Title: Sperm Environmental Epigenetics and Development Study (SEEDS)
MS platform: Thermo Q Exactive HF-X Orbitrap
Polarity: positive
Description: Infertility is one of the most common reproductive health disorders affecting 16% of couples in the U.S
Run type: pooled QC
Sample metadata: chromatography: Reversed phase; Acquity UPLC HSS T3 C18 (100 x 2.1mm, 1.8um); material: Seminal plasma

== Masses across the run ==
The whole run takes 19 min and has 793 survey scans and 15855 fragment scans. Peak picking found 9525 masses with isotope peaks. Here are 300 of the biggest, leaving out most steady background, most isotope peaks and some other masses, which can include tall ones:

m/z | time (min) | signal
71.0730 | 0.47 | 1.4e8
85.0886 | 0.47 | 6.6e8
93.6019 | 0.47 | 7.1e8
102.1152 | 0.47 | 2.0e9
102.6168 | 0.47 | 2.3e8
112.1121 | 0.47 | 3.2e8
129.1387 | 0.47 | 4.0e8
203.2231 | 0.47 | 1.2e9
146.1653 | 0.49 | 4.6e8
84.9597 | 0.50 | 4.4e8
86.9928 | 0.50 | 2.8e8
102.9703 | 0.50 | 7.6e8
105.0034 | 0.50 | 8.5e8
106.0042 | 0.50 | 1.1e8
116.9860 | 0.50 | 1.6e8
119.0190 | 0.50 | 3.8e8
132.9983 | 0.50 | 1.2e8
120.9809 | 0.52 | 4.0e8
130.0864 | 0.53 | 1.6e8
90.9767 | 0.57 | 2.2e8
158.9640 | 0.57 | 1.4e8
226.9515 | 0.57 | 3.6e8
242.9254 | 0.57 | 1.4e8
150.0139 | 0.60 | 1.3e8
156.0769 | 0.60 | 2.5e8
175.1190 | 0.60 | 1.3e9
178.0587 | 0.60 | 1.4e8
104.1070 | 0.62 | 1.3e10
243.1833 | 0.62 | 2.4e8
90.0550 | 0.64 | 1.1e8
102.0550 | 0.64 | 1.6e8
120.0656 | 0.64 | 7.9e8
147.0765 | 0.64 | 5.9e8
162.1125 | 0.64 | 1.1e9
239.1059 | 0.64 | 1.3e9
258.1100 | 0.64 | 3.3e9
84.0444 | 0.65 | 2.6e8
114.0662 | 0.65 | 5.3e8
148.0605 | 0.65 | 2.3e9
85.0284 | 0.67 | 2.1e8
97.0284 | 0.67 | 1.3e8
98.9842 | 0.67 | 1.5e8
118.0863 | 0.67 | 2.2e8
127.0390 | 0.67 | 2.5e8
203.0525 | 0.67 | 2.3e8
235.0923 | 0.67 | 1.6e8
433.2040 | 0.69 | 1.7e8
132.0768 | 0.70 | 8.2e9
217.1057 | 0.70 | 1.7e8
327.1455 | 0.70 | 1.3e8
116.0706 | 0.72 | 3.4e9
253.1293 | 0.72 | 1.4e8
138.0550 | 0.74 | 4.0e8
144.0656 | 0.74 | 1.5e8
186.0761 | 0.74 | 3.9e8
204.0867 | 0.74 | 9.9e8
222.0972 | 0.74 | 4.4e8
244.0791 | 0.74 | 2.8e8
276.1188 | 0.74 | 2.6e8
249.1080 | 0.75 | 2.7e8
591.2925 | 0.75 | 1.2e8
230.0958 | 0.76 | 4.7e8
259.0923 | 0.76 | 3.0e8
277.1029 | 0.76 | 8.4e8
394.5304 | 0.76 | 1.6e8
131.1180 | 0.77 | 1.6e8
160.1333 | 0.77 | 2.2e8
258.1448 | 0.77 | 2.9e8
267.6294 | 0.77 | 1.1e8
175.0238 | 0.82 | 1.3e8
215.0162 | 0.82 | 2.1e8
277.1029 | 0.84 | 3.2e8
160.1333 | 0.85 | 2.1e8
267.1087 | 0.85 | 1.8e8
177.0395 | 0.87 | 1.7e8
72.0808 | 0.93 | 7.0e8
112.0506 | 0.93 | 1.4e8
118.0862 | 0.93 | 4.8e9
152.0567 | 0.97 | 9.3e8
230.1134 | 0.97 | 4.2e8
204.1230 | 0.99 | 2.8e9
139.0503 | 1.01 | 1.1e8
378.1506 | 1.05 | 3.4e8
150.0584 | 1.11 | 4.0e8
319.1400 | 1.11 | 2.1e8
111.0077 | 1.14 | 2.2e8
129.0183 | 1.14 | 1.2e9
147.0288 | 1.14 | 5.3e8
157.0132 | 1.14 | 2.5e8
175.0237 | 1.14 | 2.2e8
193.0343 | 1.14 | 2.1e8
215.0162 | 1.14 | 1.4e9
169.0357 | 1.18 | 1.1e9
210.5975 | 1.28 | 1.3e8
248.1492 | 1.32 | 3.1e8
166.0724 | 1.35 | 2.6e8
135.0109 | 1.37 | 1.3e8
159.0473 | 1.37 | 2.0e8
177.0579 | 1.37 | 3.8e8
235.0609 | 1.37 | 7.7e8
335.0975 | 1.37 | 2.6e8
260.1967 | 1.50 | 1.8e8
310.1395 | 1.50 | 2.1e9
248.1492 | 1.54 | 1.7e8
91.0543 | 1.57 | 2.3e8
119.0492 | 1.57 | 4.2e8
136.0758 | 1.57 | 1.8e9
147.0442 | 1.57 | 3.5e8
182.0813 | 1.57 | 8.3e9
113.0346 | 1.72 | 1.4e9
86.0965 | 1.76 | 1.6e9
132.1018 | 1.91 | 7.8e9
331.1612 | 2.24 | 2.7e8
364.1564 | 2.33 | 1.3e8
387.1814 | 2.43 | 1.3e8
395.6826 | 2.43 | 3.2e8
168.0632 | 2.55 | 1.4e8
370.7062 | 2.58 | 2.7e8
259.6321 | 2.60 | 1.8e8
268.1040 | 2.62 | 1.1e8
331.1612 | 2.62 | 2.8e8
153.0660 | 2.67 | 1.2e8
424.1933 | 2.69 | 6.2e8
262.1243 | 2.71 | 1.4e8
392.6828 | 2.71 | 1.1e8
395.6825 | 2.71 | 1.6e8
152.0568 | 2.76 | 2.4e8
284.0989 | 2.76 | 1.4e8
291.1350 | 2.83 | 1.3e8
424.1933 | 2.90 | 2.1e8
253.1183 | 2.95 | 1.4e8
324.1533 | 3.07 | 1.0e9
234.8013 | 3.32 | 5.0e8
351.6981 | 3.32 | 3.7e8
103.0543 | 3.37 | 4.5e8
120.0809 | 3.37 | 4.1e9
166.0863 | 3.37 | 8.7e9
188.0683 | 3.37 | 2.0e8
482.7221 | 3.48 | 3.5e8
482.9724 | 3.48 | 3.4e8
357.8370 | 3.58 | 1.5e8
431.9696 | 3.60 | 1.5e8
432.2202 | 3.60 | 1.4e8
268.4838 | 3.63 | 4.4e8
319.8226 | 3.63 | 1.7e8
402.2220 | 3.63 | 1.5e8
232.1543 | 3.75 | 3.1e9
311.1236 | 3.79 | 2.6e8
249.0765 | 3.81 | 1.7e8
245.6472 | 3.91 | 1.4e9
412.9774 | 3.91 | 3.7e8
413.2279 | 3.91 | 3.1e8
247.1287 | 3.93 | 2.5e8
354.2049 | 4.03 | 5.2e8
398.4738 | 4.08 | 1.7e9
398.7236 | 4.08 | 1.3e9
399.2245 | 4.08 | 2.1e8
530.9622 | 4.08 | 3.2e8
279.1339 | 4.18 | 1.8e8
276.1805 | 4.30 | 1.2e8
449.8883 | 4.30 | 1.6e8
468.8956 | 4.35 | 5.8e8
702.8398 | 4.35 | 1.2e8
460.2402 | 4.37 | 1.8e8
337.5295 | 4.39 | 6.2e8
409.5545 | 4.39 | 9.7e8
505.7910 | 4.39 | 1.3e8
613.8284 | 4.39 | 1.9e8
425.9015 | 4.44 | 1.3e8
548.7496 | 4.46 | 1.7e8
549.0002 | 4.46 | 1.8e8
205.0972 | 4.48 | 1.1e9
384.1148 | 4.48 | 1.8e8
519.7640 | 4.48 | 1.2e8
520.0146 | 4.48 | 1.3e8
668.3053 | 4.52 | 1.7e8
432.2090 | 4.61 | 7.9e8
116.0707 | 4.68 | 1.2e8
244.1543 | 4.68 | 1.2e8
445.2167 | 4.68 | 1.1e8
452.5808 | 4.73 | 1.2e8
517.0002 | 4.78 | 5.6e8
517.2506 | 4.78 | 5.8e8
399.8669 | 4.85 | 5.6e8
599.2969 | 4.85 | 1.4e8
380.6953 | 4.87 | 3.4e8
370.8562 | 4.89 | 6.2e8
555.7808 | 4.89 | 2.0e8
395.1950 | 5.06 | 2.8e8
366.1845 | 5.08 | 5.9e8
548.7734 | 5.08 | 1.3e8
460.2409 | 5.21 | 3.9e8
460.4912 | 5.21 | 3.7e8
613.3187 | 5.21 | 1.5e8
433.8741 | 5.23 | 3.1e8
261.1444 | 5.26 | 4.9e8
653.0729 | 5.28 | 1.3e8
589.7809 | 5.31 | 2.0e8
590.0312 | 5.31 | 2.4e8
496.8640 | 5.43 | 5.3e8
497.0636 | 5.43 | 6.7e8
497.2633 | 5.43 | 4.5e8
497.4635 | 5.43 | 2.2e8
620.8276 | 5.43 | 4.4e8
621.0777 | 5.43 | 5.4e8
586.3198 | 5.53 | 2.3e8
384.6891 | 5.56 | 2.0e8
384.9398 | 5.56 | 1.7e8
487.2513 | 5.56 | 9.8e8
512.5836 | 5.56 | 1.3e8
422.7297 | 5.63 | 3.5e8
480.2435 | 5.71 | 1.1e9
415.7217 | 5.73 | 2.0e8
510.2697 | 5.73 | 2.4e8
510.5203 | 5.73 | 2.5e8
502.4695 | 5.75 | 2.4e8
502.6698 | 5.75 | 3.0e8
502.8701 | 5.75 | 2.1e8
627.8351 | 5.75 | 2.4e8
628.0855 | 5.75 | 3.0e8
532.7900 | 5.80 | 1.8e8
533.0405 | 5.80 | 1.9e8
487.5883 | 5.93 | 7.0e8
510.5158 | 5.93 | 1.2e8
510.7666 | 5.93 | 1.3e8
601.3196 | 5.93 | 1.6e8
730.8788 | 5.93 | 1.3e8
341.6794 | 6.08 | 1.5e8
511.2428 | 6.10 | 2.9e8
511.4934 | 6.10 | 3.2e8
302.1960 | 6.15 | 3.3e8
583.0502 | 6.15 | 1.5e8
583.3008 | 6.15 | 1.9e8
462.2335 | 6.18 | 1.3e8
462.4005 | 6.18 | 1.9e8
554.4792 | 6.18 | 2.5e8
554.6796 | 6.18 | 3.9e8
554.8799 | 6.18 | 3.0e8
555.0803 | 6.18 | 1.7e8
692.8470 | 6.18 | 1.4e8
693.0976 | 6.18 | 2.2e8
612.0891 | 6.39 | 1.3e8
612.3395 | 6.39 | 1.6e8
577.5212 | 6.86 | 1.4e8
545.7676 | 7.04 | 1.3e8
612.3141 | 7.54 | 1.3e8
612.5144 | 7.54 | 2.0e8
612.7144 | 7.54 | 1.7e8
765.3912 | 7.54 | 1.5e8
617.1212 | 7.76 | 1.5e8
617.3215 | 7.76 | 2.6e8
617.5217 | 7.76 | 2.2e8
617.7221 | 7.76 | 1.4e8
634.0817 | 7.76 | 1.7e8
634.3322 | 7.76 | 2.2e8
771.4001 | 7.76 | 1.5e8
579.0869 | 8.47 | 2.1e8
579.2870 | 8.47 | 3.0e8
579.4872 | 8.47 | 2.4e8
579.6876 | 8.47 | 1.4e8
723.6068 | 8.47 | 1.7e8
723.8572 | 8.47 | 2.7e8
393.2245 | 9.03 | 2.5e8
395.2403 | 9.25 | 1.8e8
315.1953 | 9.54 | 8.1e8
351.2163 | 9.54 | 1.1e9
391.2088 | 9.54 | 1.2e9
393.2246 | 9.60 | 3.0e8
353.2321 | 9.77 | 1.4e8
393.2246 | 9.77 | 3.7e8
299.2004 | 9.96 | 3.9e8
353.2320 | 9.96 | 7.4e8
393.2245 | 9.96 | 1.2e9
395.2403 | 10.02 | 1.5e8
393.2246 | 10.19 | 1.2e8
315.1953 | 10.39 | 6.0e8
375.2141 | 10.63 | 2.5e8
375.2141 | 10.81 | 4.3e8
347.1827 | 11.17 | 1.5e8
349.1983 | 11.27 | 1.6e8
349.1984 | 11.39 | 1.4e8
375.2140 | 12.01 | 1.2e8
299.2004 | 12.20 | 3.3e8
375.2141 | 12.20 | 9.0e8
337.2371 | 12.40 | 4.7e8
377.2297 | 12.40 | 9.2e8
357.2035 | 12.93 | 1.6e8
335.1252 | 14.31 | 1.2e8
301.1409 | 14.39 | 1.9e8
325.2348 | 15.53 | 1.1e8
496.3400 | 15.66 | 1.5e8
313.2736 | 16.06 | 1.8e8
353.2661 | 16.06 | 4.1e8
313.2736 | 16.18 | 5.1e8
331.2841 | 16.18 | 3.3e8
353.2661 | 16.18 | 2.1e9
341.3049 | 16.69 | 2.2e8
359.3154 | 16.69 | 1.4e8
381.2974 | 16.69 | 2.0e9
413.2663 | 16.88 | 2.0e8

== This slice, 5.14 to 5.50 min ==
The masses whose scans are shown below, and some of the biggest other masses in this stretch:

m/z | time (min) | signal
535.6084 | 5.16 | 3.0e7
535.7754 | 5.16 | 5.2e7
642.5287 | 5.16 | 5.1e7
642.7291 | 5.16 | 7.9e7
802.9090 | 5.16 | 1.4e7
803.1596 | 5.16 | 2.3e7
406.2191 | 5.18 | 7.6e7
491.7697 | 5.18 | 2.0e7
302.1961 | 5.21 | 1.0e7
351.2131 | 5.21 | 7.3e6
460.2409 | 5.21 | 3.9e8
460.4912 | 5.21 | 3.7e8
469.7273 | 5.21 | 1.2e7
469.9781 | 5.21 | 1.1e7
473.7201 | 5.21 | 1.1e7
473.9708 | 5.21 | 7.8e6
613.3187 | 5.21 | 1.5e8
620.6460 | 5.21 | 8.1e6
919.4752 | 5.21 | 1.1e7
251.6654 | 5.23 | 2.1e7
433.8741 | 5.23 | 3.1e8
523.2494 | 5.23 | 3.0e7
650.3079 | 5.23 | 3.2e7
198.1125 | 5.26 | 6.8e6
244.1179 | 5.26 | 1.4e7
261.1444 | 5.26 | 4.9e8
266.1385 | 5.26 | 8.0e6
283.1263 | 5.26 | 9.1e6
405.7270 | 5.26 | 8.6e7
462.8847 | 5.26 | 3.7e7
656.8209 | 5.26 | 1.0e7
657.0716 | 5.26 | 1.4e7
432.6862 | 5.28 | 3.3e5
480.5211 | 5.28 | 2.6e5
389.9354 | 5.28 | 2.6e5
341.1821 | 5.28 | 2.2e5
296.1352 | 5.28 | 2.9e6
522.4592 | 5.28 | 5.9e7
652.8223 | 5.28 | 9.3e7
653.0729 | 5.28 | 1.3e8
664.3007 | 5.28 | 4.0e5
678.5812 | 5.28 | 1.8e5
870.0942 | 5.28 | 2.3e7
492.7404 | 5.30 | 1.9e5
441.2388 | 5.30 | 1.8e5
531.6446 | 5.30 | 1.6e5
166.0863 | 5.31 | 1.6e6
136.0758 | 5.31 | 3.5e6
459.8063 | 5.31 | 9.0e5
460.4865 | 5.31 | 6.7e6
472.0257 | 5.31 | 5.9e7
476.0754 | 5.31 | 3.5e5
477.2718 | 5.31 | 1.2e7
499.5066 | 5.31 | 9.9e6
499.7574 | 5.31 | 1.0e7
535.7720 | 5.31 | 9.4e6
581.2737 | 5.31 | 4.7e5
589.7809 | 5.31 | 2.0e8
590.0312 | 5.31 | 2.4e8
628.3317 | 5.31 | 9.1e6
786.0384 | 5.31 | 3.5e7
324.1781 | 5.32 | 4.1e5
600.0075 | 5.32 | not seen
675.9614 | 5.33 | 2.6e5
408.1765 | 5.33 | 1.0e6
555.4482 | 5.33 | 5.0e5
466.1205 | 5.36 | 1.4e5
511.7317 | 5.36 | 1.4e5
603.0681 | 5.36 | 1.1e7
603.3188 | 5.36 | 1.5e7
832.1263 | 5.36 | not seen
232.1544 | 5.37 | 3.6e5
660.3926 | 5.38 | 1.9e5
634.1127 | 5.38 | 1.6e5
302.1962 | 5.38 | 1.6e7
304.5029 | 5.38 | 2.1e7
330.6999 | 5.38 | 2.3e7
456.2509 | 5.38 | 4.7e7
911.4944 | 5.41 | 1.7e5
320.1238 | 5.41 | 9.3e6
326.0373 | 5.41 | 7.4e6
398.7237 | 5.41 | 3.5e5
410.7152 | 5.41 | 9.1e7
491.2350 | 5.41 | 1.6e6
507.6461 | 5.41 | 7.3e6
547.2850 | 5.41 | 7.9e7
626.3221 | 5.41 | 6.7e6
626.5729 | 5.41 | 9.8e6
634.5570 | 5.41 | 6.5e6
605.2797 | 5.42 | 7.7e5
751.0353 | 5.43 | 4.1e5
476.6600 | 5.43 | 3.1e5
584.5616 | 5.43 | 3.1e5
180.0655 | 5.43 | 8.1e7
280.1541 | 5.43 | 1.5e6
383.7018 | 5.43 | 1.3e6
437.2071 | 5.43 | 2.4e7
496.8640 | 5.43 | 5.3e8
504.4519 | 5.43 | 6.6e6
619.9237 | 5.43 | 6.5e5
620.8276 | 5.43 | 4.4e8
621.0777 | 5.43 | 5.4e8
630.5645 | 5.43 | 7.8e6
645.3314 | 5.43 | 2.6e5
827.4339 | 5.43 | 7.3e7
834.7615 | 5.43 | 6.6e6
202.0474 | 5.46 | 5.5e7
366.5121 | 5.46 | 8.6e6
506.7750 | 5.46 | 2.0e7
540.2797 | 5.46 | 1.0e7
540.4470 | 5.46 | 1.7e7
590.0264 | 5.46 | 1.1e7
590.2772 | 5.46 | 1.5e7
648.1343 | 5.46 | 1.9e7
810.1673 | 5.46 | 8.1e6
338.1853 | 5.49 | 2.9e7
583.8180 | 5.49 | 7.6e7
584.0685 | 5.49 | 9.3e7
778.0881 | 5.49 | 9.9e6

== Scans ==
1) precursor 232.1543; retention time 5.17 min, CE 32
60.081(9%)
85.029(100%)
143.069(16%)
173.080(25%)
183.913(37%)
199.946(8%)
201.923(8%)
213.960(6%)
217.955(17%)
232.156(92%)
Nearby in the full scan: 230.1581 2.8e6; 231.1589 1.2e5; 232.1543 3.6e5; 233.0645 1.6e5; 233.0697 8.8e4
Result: acylcarnitine; CAR 4:0; C11H21NO4; [M+H]+.
Assigned peaks:
232.156 = C11H22NO4+ (precursor)
173.080 = C8H13O4+ (loss of C3H9N)
85.029 = C4H5O2+
60.081 = C3H10N+

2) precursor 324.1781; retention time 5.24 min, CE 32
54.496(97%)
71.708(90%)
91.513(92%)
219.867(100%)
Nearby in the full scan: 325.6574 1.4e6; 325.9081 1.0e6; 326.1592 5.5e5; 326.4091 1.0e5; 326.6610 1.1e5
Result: Best ion formula, uncertain: C15H27NNaO5+. A better scan would help confirm this. Much of the strong signal is not assigned to this ion.

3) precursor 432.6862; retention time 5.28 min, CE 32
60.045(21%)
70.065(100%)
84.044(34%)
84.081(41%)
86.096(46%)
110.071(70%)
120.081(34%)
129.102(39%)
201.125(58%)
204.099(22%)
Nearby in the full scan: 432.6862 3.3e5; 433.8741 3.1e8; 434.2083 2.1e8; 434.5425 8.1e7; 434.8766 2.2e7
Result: Fragments with one fitting formula: 129.102 C6H13N2O+, 120.081 C8H10N+, 110.071 C5H8N3+, 86.096 C5H12N+, 84.081 C5H10N+, 84.044 C4H6NO+, 70.065 C4H8N+, 60.045 C2H6NO+. Often a marker: 120.081 (phenylalanine immonium), 110.071 (histidine immonium), 86.096 (leucine or isoleucine immonium); isomers are possible. The spectrum may be mixed.

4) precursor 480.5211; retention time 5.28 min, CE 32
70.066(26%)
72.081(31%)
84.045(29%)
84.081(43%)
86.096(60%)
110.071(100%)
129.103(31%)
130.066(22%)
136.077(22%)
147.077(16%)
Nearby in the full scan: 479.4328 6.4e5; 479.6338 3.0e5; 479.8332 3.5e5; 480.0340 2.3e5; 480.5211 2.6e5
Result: Fragments with one fitting formula: 110.071 C5H8N3+, 86.096 C5H12N+, 84.081 C5H10N+, 72.081 C4H10N+, 70.066 C4H8N+. Often a marker: 110.071 (histidine immonium), 86.096 (leucine or isoleucine immonium), 84.081 (lysine or pipecolate immonium); isomers are possible. The spectrum may be mixed.

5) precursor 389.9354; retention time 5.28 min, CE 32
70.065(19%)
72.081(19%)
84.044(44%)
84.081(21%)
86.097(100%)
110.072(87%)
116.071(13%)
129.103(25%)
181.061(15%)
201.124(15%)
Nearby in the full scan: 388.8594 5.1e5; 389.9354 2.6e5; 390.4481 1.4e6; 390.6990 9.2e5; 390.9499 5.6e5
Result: Fragments with one fitting formula: 129.103 C6H13N2O+, 116.071 C5H10NO2+, 110.072 C5H8N3+, 86.097 C5H12N+, 84.081 C5H10N+, 84.044 C4H6NO+, 72.081 C4H10N+, 70.065 C4H8N+. Often a marker: 110.072 (histidine immonium), 86.097 (leucine or isoleucine immonium), 84.081 (lysine or pipecolate immonium); isomers are possible. The spectrum may be mixed.

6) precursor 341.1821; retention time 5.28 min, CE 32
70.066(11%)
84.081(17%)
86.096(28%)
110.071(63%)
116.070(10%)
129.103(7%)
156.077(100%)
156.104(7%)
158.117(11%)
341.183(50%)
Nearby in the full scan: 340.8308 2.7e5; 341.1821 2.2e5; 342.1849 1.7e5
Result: Fragments with one fitting formula: 158.117 C8H16NO2+, 156.077 C6H10N3O2+, 129.103 C6H13N2O+, 116.070 C5H10NO2+, 110.071 C5H8N3+, 84.081 C5H10N+, 70.066 C4H8N+. Often a marker: 110.071 (histidine immonium), 84.081 (lysine or pipecolate immonium); isomers are possible. The spectrum may be mixed.

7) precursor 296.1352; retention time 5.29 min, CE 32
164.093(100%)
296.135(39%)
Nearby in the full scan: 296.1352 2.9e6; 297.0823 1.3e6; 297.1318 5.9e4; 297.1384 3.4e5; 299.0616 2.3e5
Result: Best ion formula, uncertain: C12H18N5O4+.
Assigned peaks:
296.135 = C12H18N5O4+ (precursor)
164.093 = C7H10N5+
Ranked candidates for C12H17N5O4 [M+H]+:
N6,N6-Dimethyladenosine, CN(C)c1ncnc2c1ncn2C1OC(CO)C(O)C1O: 0.16
other: 0.84

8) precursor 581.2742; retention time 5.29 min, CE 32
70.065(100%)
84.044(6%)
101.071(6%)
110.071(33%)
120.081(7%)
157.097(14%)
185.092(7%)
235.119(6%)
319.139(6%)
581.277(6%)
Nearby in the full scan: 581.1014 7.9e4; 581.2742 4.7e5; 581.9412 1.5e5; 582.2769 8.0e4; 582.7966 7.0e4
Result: Fragments with one fitting formula: 157.097 C7H13N2O2+, 120.081 C8H10N+, 110.071 C5H8N3+, 101.071 C4H9N2O+, 84.044 C4H6NO+, 70.065 C4H8N+. Often a marker: 110.071 (histidine immonium), 70.065 (proline immonium); isomers are possible.

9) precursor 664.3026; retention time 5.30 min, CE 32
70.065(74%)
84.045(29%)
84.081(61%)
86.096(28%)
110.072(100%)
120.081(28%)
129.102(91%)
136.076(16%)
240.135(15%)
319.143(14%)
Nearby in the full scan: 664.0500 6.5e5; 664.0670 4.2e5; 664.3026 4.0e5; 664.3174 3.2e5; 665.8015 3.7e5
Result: Fragments with one fitting formula: 136.076 C8H10NO+, 129.102 C6H13N2O+, 120.081 C8H10N+, 110.072 C5H8N3+, 86.096 C5H12N+, 84.081 C5H10N+, 84.045 C4H6NO+, 70.065 C4H8N+. Often a marker: 136.076 (tyrosine immonium), 120.081 (phenylalanine immonium), 110.072 (histidine immonium); isomers are possible. The spectrum may be mixed.

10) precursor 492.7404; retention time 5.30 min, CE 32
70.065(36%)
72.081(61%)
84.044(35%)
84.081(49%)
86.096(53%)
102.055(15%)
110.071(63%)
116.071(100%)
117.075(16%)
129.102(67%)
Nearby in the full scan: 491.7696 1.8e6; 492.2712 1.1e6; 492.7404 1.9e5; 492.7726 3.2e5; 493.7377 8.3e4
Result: Fragments with one fitting formula: 129.102 C6H13N2O+, 116.071 C5H10NO2+, 110.071 C5H8N3+, 102.055 C4H8NO2+, 86.096 C5H12N+, 84.081 C5H10N+, 84.044 C4H6NO+, 72.081 C4H10N+, 70.065 C4H8N+. Often a marker: 110.071 (histidine immonium), 86.096 (leucine or isoleucine immonium), 84.081 (lysine or pipecolate immonium); isomers are possible. The spectrum may be mixed.

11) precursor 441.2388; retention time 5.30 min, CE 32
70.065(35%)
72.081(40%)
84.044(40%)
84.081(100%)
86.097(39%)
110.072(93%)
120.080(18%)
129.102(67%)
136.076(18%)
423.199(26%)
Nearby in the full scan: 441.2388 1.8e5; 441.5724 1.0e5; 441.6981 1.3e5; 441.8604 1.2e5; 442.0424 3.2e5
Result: Fragments with one fitting formula: 110.072 C5H8N3+, 86.097 C5H12N+, 84.081 C5H10N+, 84.044 C4H6NO+, 72.081 C4H10N+, 70.065 C4H8N+. Often a marker: 110.072 (histidine immonium), 86.097 (leucine or isoleucine immonium), 84.081 (lysine or pipecolate immonium); isomers are possible. The spectrum may be mixed.

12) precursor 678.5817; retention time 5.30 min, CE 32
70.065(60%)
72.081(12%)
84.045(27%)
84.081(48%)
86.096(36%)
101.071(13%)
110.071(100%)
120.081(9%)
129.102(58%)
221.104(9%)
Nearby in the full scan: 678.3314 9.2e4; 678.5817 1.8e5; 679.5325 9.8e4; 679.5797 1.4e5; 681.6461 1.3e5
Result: Fragments with one fitting formula: 129.102 C6H13N2O+, 120.081 C8H10N+, 110.071 C5H8N3+, 101.071 C4H9N2O+, 86.096 C5H12N+, 84.081 C5H10N+, 84.045 C4H6NO+, 72.081 C4H10N+, 70.065 C4H8N+. Often a marker: 110.071 (histidine immonium), 86.096 (leucine or isoleucine immonium), 84.081 (lysine or pipecolate immonium); isomers are possible.

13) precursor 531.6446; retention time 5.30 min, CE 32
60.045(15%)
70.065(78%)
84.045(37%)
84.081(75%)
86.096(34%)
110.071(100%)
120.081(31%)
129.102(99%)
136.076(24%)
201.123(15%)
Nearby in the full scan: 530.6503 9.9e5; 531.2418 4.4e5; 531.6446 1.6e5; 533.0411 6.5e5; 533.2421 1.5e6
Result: Fragments with one fitting formula: 136.076 C8H10NO+, 129.102 C6H13N2O+, 120.081 C8H10N+, 110.071 C5H8N3+, 86.096 C5H12N+, 84.081 C5H10N+, 84.045 C4H6NO+, 70.065 C4H8N+, 60.045 C2H6NO+. Often a marker: 136.076 (tyrosine immonium), 120.081 (phenylalanine immonium), 110.071 (histidine immonium); isomers are possible. The spectrum may be mixed.

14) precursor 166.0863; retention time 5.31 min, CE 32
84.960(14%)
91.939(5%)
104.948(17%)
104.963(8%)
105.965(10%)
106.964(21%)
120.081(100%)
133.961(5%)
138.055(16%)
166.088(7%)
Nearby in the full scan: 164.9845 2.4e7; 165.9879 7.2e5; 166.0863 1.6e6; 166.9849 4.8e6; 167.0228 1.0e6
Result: The ion is C9H12NO2+. The spectrum may be mixed.
Assigned peaks:
166.088 = C9H12NO2+ (precursor)
138.055 = C7H8NO2+ (loss of C2H4)
120.081 = C8H10N+ (loss of CH2O2)
Ranked candidates:
Cinnamic acid, O=C(O)C=Cc1ccccc1 as [M+NH4]+: 0.26
Phenylalanine, NC(Cc1ccccc1)C(=O)O as [M+H]+: 0.11
other: 0.63

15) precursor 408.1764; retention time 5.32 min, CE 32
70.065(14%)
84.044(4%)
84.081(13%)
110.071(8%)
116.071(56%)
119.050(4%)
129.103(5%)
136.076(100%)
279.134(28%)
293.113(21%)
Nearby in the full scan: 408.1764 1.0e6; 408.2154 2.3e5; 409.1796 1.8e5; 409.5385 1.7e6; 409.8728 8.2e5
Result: Likely formula C19H25N3O7 ([M+H]+, ion C19H26N3O7+). Likely class: Carboxylic acids and derivatives.
Assigned peaks:
293.113 = C14H17N2O5+
279.134 = C14H19N2O4+
136.076 = C8H10NO+
129.103 = C6H13N2O+
119.050 = C8H7O+
116.071 = C5H10NO2+
110.071 = C5H8N3+
84.081 = C5H10N+
84.044 = C4H6NO+
70.065 = C4H8N+
Ranked candidates for C19H25N3O7 [M+H]+:
NC(CCC(=O)NC(Cc1ccc(O)cc1)C(=O)N1CCCC1C(=O)O)C(=O)O (in silico): 0.13
Tyr-Glu-Pro, NC(Cc1ccc(O)cc1)C(=O)NC(CCC(=O)O)C(=O)N1CCCC1C(=O)O: 0.04
other: 0.83

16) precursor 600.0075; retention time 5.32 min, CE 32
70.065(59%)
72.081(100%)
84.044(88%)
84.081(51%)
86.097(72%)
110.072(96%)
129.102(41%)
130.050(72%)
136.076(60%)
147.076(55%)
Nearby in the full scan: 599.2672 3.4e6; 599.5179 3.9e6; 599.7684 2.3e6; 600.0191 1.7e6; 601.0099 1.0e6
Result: Fragments with one fitting formula: 147.076 C5H11N2O3+, 136.076 C8H10NO+, 130.050 C5H8NO3+, 129.102 C6H13N2O+, 110.072 C5H8N3+, 86.097 C5H12N+, 84.081 C5H10N+, 84.044 C4H6NO+, 72.081 C4H10N+, 70.065 C4H8N+. Often a marker: 136.076 (tyrosine immonium), 110.072 (histidine immonium), 86.097 (leucine or isoleucine immonium); isomers are possible.

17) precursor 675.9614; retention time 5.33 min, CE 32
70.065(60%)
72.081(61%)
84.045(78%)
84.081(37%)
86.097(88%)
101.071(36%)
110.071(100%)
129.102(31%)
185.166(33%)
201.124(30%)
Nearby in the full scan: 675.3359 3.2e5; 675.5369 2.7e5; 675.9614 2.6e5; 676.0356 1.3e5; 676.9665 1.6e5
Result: Fragments with one fitting formula: 129.102 C6H13N2O+, 110.071 C5H8N3+, 101.071 C4H9N2O+, 86.097 C5H12N+, 84.081 C5H10N+, 84.045 C4H6NO+, 72.081 C4H10N+, 70.065 C4H8N+. Often a marker: 110.071 (histidine immonium), 86.097 (leucine or isoleucine immonium), 84.081 (lysine or pipecolate immonium); isomers are possible. The spectrum may be mixed.

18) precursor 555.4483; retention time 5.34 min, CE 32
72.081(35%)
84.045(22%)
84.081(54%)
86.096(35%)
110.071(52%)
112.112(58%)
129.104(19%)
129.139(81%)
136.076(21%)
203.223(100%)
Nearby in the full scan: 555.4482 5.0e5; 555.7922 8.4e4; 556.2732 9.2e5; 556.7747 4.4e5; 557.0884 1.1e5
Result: Formula candidates: C30H59N4O5+, score 0.25. Fragments with one fitting formula: 136.076 C8H10NO+, 129.139 C7H17N2+, 112.112 C7H14N+, 110.071 C5H8N3+, 86.096 C5H12N+, 84.081 C5H10N+, 84.045 C4H6NO+, 72.081 C4H10N+. Often a marker: 136.076 (tyrosine immonium), 110.071 (histidine immonium), 86.096 (leucine or isoleucine immonium); isomers are possible.

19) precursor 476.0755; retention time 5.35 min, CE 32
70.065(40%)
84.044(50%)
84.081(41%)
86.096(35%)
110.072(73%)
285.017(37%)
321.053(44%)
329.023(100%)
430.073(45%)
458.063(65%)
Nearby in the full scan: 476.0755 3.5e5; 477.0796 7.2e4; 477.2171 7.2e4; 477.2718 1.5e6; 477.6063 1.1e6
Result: Formula only (level 4): ion C19H13F3N7O3S+; adduct uncertain.
Assigned peaks:
458.063 = C19H11F3N7O2S+ (loss of H2O)
84.044 = C4H6NO+
70.065 = C4H8N+

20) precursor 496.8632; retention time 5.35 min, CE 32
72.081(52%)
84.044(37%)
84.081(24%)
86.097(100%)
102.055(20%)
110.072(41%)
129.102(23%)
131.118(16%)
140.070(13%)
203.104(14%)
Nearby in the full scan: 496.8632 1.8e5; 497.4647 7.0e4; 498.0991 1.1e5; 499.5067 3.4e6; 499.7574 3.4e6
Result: Fragments with one fitting formula: 129.102 C6H13N2O+, 110.072 C5H8N3+, 102.055 C4H8NO2+, 86.097 C5H12N+, 84.081 C5H10N+, 84.044 C4H6NO+, 72.081 C4H10N+. Often a marker: 110.072 (histidine immonium), 86.097 (leucine or isoleucine immonium), 84.081 (lysine or pipecolate immonium); isomers are possible.

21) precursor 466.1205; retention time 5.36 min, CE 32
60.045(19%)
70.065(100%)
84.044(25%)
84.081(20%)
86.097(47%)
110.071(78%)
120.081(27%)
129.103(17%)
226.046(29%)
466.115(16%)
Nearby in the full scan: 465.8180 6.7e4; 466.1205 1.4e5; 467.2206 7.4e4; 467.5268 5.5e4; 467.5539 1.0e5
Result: Fragments with one fitting formula: 129.103 C6H13N2O+, 120.081 C8H10N+, 110.071 C5H8N3+, 86.097 C5H12N+, 84.081 C5H10N+, 84.044 C4H6NO+, 70.065 C4H8N+, 60.045 C2H6NO+. Often a marker: 120.081 (phenylalanine immonium), 110.071 (histidine immonium), 86.097 (leucine or isoleucine immonium); isomers are possible.

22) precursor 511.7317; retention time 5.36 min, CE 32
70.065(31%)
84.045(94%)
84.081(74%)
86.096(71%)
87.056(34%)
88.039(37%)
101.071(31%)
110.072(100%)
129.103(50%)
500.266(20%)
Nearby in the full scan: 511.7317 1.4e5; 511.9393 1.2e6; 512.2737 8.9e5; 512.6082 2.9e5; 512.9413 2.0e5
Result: Fragments with one fitting formula: 129.103 C6H13N2O+, 110.072 C5H8N3+, 101.071 C4H9N2O+, 88.039 C3H6NO2+, 87.056 C3H7N2O+, 86.096 C5H12N+, 84.081 C5H10N+, 84.045 C4H6NO+, 70.065 C4H8N+. Often a marker: 110.072 (histidine immonium), 86.096 (leucine or isoleucine immonium), 84.081 (lysine or pipecolate immonium); isomers are possible. The spectrum may be mixed.

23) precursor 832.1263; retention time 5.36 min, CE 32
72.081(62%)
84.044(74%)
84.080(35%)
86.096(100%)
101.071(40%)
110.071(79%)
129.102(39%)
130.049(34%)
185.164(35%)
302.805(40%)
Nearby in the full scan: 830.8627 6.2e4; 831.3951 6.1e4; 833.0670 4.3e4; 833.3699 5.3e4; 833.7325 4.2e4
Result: Fragments with one fitting formula: 129.102 C6H13N2O+, 110.071 C5H8N3+, 101.071 C4H9N2O+, 86.096 C5H12N+, 84.080 C5H10N+, 84.044 C4H6NO+, 72.081 C4H10N+. Often a marker: 110.071 (histidine immonium), 86.096 (leucine or isoleucine immonium), 84.080 (lysine or pipecolate immonium); isomers are possible.

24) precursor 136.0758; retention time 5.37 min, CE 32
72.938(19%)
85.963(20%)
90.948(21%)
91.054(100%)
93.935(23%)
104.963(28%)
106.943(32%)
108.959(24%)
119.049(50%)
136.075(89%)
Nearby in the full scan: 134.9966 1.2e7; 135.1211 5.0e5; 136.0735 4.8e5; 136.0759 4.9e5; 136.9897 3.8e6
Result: The ion is C8H10NO+. Possibly formed in the source. The spectrum may be mixed.

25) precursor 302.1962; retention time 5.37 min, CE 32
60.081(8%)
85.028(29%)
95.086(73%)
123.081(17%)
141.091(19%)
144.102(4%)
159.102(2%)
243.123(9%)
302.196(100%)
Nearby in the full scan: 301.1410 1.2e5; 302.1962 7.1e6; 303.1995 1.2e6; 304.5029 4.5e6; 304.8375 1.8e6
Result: A weak lead: CAR 8:1;O, C15H27NO5, [M+H]+.
Assigned peaks:
302.196 = C15H28NO5+ (precursor)
243.123 = C12H19O5+ (loss of C3H9N)
144.102 = C7H14NO2+
141.091 = C8H13O2+
123.081 = C8H11O+
95.086 = C7H11+
85.028 = C4H5O2+
60.081 = C3H10N+

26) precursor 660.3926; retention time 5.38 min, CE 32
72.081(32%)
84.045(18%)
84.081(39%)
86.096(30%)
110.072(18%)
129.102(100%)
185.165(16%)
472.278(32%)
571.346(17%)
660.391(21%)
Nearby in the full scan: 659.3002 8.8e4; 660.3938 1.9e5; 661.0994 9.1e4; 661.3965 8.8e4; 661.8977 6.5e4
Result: Likely formula C29H53N7O10 ([M+H]+, ion C29H54N7O10+). Likely class: Carboxylic acids and derivatives.
Assigned peaks:
660.391 = C29H54N7O10+ (precursor)
571.346 = C26H47N6O8+ (loss of C3H7NO2)
472.278 = C21H38N5O7+
185.165 = C10H21N2O+
129.102 = C6H13N2O+
110.072 = C5H8N3+
86.096 = C5H12N+
84.081 = C5H10N+
84.045 = C4H6NO+
72.081 = C4H10N+

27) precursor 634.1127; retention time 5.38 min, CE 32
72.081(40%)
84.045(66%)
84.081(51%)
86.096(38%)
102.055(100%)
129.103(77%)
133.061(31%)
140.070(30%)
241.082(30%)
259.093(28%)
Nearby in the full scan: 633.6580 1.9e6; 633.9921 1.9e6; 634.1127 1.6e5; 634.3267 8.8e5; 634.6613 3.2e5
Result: Fragments with one fitting formula: 140.070 C7H10NO2+, 129.103 C6H13N2O+, 102.055 C4H8NO2+, 86.096 C5H12N+, 84.081 C5H10N+, 84.045 C4H6NO+, 72.081 C4H10N+. Often a marker: 86.096 (leucine or isoleucine immonium), 84.081 (lysine or pipecolate immonium), 84.045 (glutamate or glutamine fragment); isomers are possible. The spectrum may be mixed.

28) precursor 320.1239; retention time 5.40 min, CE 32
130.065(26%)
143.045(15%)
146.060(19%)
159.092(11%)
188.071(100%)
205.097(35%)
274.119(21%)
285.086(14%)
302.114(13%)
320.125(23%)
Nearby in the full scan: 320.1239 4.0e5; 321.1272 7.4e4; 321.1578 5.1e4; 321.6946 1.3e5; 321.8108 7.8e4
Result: [M+H]+ of C15H17N3O5; a weak lead is aspartyltryptophan, NC(CC(=O)O)C(=O)NC(Cc1c[nH]c2ccccc12)C(=O)O or something close to it.
Assigned peaks:
320.125 = C15H18N3O5+ (precursor)
302.114 = C15H16N3O4+ (loss of H2O)
285.086 = C15H13N2O4+ (loss of H2O + NH3)
274.119 = C14H16N3O3+ (loss of CH2O2)
205.097 = C11H13N2O2+
188.071 = C11H10NO2+
159.092 = C10H11N2+
146.060 = C9H8NO+
143.045 = C5H7N2O3+
130.065 = C9H8N+

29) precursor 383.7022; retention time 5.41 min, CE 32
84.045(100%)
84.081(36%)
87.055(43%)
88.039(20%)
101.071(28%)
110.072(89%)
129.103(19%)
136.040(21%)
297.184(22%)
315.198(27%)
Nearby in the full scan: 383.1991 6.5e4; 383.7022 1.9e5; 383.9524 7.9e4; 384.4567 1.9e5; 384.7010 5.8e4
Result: Fragments with one fitting formula: 129.103 C6H13N2O+, 101.071 C4H9N2O+, 88.039 C3H6NO2+, 87.055 C3H7N2O+, 84.081 C5H10N+, 84.045 C4H6NO+. Often a marker: 84.081 (lysine or pipecolate immonium), 84.045 (glutamate or glutamine fragment); isomers are possible.

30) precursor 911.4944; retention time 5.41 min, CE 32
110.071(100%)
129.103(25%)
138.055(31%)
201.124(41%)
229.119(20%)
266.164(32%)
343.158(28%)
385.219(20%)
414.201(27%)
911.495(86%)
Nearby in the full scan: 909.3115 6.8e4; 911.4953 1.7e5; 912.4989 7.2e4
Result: Fragments with one fitting formula: 110.071 C5H8N3+. Often a marker: 110.071 (histidine immonium); isomers are possible.

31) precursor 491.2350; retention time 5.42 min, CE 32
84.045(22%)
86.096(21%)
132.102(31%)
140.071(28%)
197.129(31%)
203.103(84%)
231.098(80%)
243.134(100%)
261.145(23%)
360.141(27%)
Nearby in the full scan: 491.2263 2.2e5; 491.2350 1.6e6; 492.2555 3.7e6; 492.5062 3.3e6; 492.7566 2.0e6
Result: Likely formula C20H34N4O10 ([M+H]+, ion C20H35N4O10+). Likely class: Polypeptides.
Assigned peaks:
360.141 = C14H22N3O8+
261.145 = C11H21N2O5+
243.134 = C11H19N2O4+
231.098 = C9H15N2O5+
203.103 = C8H15N2O4+
197.129 = C10H17N2O2+
140.071 = C7H10NO2+
132.102 = C6H14NO2+
86.096 = C5H12N+
84.045 = C4H6NO+
Ranked candidates for C20H34N4O10 [M+H]+:
CC(C)CC(NC(=O)C(CCC(=O)O)NC(=O)C(CCC(=O)O)NC(=O)C(N)C(C)O)C(=O)O (in silico): 0.09
CCC(C)C(NC(=O)C(CCC(=O)O)NC(=O)C(CCC(=O)O)NC(=O)C(N)C(C)O)C(=O)O (in silico): 0.03
other: 0.88

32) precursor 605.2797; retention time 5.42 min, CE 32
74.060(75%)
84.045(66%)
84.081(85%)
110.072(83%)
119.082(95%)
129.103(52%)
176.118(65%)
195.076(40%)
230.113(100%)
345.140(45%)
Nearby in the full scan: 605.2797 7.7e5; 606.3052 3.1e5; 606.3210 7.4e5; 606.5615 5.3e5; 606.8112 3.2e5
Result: Likely formula C24H40N6O12 ([M+H]+, ion C24H41N6O12+). Likely class: Carboxylic acids and derivatives.
Assigned peaks:
230.113 = C9H16N3O4+
195.076 = C9H11N2O3+
176.118 = C10H14N3+
129.103 = C6H13N2O+
119.082 = C4H11N2O2+
110.072 = C5H8N3+
84.081 = C5H10N+
84.045 = C4H6NO+
74.060 = C3H8NO+

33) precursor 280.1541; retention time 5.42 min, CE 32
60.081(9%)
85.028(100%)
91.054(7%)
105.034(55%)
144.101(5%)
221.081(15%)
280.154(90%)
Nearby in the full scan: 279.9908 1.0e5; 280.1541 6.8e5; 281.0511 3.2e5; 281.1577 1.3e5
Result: The ion is C15H22NO4+.
Assigned peaks:
280.154 = C15H22NO4+ (precursor)
221.081 = C12H13O4+ (loss of C3H9N)
144.101 = C7H14NO2+
105.034 = C7H5O+
91.054 = C7H7+
85.028 = C4H5O2+
60.081 = C3H10N+

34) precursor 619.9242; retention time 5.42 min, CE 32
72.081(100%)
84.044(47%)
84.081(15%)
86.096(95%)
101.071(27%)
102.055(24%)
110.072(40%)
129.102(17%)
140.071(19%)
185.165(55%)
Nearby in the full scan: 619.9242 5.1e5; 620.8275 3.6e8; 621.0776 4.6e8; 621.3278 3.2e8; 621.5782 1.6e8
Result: Fragments with one fitting formula: 140.071 C7H10NO2+, 129.102 C6H13N2O+, 110.072 C5H8N3+, 102.055 C4H8NO2+, 101.071 C4H9N2O+, 86.096 C5H12N+, 84.081 C5H10N+, 84.044 C4H6NO+, 72.081 C4H10N+. Often a marker: 110.072 (histidine immonium), 86.096 (leucine or isoleucine immonium), 84.044 (glutamate or glutamine fragment); isomers are possible. The spectrum may be mixed.

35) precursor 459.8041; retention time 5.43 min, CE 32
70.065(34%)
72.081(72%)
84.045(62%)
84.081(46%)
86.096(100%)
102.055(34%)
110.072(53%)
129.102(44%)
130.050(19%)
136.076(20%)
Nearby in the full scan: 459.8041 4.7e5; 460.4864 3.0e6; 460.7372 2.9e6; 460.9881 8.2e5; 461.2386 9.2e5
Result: Fragments with one fitting formula: 136.076 C8H10NO+, 130.050 C5H8NO3+, 129.102 C6H13N2O+, 110.072 C5H8N3+, 102.055 C4H8NO2+, 86.096 C5H12N+, 84.081 C5H10N+, 84.045 C4H6NO+, 72.081 C4H10N+, 70.065 C4H8N+. Often a marker: 136.076 (tyrosine immonium), 110.072 (histidine immonium), 86.096 (leucine or isoleucine immonium); isomers are possible. The spectrum may be mixed.

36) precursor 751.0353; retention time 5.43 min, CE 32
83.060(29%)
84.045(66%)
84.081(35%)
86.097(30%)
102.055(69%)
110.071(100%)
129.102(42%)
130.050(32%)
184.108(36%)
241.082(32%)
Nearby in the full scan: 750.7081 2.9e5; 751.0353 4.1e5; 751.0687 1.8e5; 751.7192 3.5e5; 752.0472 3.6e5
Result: Fragments with one fitting formula: 130.050 C5H8NO3+, 129.102 C6H13N2O+, 110.071 C5H8N3+, 102.055 C4H8NO2+, 86.097 C5H12N+, 84.081 C5H10N+, 84.045 C4H6NO+, 83.060 C4H7N2+. Often a marker: 110.071 (histidine immonium), 86.097 (leucine or isoleucine immonium), 84.081 (lysine or pipecolate immonium); isomers are possible. The spectrum may be mixed.

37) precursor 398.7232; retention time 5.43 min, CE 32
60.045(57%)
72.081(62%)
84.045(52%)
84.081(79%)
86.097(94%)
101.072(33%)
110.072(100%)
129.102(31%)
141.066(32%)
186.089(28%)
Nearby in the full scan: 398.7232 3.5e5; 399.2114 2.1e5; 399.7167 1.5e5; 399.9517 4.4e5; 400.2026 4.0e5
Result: Fragments with one fitting formula: 141.066 C6H9N2O2+, 129.102 C6H13N2O+, 86.097 C5H12N+, 84.081 C5H10N+, 72.081 C4H10N+, 60.045 C2H6NO+. Often a marker: 86.097 (leucine or isoleucine immonium), 84.081 (lysine or pipecolate immonium); isomers are possible. The spectrum may be mixed.

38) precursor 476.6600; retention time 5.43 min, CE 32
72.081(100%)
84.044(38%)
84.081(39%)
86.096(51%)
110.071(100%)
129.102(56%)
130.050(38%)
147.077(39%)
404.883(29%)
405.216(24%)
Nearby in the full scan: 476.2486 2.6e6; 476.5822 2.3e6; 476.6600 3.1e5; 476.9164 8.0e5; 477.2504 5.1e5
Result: Fragments with one fitting formula: 147.077 C5H11N2O3+, 130.050 C5H8NO3+, 129.102 C6H13N2O+, 110.071 C5H8N3+, 86.096 C5H12N+, 84.081 C5H10N+, 84.044 C4H6NO+, 72.081 C4H10N+. Often a marker: 110.071 (histidine immonium), 86.096 (leucine or isoleucine immonium), 84.081 (lysine or pipecolate immonium); isomers are possible. The spectrum may be mixed.

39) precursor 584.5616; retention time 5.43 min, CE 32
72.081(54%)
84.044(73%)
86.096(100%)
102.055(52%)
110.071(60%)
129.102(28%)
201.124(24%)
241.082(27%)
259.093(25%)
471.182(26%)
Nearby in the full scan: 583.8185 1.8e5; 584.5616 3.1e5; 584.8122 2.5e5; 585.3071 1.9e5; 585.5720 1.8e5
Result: Best ion formula, uncertain: C36H74NO4+. The spectrum may be mixed.

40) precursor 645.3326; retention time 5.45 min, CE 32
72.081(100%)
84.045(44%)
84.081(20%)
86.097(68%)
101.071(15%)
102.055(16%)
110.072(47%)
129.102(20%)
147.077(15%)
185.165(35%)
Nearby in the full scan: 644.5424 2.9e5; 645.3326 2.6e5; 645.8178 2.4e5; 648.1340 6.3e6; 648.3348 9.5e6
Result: Fragments with one fitting formula: 147.077 C5H11N2O3+, 129.102 C6H13N2O+, 110.072 C5H8N3+, 102.055 C4H8NO2+, 101.071 C4H9N2O+, 86.097 C5H12N+, 84.081 C5H10N+, 84.045 C4H6NO+, 72.081 C4H10N+. Often a marker: 110.072 (histidine immonium), 86.097 (leucine or isoleucine immonium), 84.081 (lysine or pipecolate immonium); isomers are possible.

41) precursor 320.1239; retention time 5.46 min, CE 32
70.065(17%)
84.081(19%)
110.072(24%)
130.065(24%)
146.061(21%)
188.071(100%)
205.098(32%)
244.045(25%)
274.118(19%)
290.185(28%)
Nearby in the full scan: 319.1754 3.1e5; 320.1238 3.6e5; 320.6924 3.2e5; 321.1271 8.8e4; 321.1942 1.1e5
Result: [M+H]+ of C15H17N3O5; a weak lead is aspartyltryptophan, NC(CC(=O)O)C(=O)NC(Cc1c[nH]c2ccccc12)C(=O)O or something close to it. Likely class: Carboxylic acids and derivatives. The spectrum may be mixed.
Assigned peaks:
205.098 = C11H13N2O2+
188.071 = C11H10NO2+
146.061 = C9H8NO+
130.065 = C9H8N+
110.072 = C5H8N3+
84.081 = C5H10N+
70.065 = C4H8N+
Ranked candidates for C15H17N3O5 [M+H]+:
aspartyltryptophan, NC(CC(=O)O)C(=O)NC(Cc1c[nH]c2ccccc12)C(=O)O: 0.41
other: 0.59

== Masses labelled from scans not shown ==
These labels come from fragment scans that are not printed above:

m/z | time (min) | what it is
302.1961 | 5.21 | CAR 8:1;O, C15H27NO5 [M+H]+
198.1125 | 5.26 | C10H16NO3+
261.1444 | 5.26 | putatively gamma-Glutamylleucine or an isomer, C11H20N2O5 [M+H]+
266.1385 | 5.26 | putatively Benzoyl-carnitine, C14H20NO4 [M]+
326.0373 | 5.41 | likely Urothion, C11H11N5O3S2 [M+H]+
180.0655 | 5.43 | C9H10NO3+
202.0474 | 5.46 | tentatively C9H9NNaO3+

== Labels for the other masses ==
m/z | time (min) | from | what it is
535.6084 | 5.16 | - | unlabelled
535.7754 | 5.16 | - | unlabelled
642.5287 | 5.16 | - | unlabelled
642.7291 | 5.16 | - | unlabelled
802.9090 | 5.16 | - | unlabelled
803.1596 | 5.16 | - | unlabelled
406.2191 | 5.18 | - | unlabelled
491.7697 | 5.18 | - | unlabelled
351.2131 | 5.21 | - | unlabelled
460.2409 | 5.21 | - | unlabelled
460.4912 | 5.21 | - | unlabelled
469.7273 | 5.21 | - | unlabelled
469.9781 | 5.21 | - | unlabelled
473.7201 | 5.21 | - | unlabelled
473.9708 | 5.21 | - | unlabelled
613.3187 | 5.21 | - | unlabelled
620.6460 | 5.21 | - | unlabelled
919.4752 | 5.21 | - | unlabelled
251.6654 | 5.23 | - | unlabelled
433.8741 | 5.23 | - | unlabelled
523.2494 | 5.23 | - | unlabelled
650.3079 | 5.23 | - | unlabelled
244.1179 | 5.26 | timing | probably [M+H-NH3]+ of the molecule that gives 261.1444 (putatively gamma-Glutamylleucine or an isomer)
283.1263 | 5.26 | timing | probably [M+Na]+ of the molecule that gives 261.1444 (putatively gamma-Glutamylleucine or an isomer)
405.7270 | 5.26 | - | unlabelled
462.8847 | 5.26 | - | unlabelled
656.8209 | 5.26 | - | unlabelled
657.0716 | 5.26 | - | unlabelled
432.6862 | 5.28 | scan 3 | unlabelled
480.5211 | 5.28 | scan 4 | unlabelled
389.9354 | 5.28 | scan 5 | unlabelled
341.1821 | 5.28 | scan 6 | unlabelled
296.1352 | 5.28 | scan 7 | tentatively C12H18N5O4+
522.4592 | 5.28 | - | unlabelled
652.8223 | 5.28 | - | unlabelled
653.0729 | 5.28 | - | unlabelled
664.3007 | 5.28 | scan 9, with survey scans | probably an isotope peak of 662.3080
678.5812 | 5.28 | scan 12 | unlabelled
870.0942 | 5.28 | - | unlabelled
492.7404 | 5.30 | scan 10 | unlabelled
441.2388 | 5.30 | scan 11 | unlabelled
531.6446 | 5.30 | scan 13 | unlabelled
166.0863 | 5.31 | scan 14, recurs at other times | C9H12NO2+ (the spectrum may be mixed) (perhaps background, or a peak's tail)
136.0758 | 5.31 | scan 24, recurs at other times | probably C8H10NO+ (the spectrum may be mixed) (perhaps background, or a peak's tail)
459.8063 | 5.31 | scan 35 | unlabelled
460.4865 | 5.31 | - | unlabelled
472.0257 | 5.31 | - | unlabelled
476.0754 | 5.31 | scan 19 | C19H13F3N7O3S+
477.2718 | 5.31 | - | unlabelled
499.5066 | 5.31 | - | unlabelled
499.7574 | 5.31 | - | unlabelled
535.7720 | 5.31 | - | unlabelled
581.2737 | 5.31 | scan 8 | unlabelled
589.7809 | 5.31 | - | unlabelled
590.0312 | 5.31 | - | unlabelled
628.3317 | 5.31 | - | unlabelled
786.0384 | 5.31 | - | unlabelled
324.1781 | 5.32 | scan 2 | tentatively C15H27NNaO5+ (the spectrum may be mixed)
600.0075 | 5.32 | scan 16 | unlabelled
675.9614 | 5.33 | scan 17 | unlabelled
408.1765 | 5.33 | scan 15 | probably C19H25N3O7 [M+H]+
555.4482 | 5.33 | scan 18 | unlabelled
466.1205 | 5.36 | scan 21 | unlabelled
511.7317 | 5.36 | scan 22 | unlabelled
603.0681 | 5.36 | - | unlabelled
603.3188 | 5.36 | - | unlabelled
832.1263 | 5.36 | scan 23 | unlabelled
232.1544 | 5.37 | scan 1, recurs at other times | CAR 4:0, C11H21NO4 [M+H]+ (perhaps background, or a peak's tail)
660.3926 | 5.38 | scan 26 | probably C29H53N7O10 [M+H]+
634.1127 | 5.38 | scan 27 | unlabelled
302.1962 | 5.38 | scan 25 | tentatively CAR 8:1;O, C15H27NO5 [M+H]+
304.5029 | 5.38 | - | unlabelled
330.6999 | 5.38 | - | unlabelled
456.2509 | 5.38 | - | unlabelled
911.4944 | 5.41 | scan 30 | unlabelled
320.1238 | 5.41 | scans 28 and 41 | tentatively aspartyltryptophan or an isomer, C15H17N3O5 [M+H]+
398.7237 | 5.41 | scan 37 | unlabelled
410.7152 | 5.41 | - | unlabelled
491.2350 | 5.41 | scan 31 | probably C20H34N4O10 [M+H]+
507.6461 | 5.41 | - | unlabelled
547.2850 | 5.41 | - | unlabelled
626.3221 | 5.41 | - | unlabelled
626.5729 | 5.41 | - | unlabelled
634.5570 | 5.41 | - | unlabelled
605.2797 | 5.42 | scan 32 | probably C24H40N6O12 [M+H]+
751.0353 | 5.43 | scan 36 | unlabelled
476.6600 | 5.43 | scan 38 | unlabelled
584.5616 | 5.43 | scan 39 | tentatively C36H74NO4+ (the spectrum may be mixed)
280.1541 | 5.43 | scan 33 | C15H22NO4+
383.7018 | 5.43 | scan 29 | unlabelled
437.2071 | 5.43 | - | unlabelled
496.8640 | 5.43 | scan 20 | unlabelled
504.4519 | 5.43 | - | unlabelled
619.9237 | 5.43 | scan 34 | unlabelled
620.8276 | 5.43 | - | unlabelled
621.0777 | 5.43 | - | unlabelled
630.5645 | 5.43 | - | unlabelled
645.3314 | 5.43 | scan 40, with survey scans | probably an isotope peak of 643.3228
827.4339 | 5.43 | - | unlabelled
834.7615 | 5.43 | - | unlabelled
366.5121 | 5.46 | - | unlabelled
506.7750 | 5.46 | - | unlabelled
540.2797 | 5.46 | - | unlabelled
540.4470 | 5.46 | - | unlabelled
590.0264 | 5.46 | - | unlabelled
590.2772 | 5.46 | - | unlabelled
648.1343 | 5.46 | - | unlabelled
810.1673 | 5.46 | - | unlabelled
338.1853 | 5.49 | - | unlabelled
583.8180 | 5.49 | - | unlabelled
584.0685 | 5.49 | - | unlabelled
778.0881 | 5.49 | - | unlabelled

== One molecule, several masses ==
- At 5.26 min, 3 masses probably come from one molecule, putatively gamma-Glutamylleucine or an isomer (C11H20N2O5): 261.1444 [M+H]+, 283.1263 [M+Na]+ and 244.1179 [M+H-NH3]+.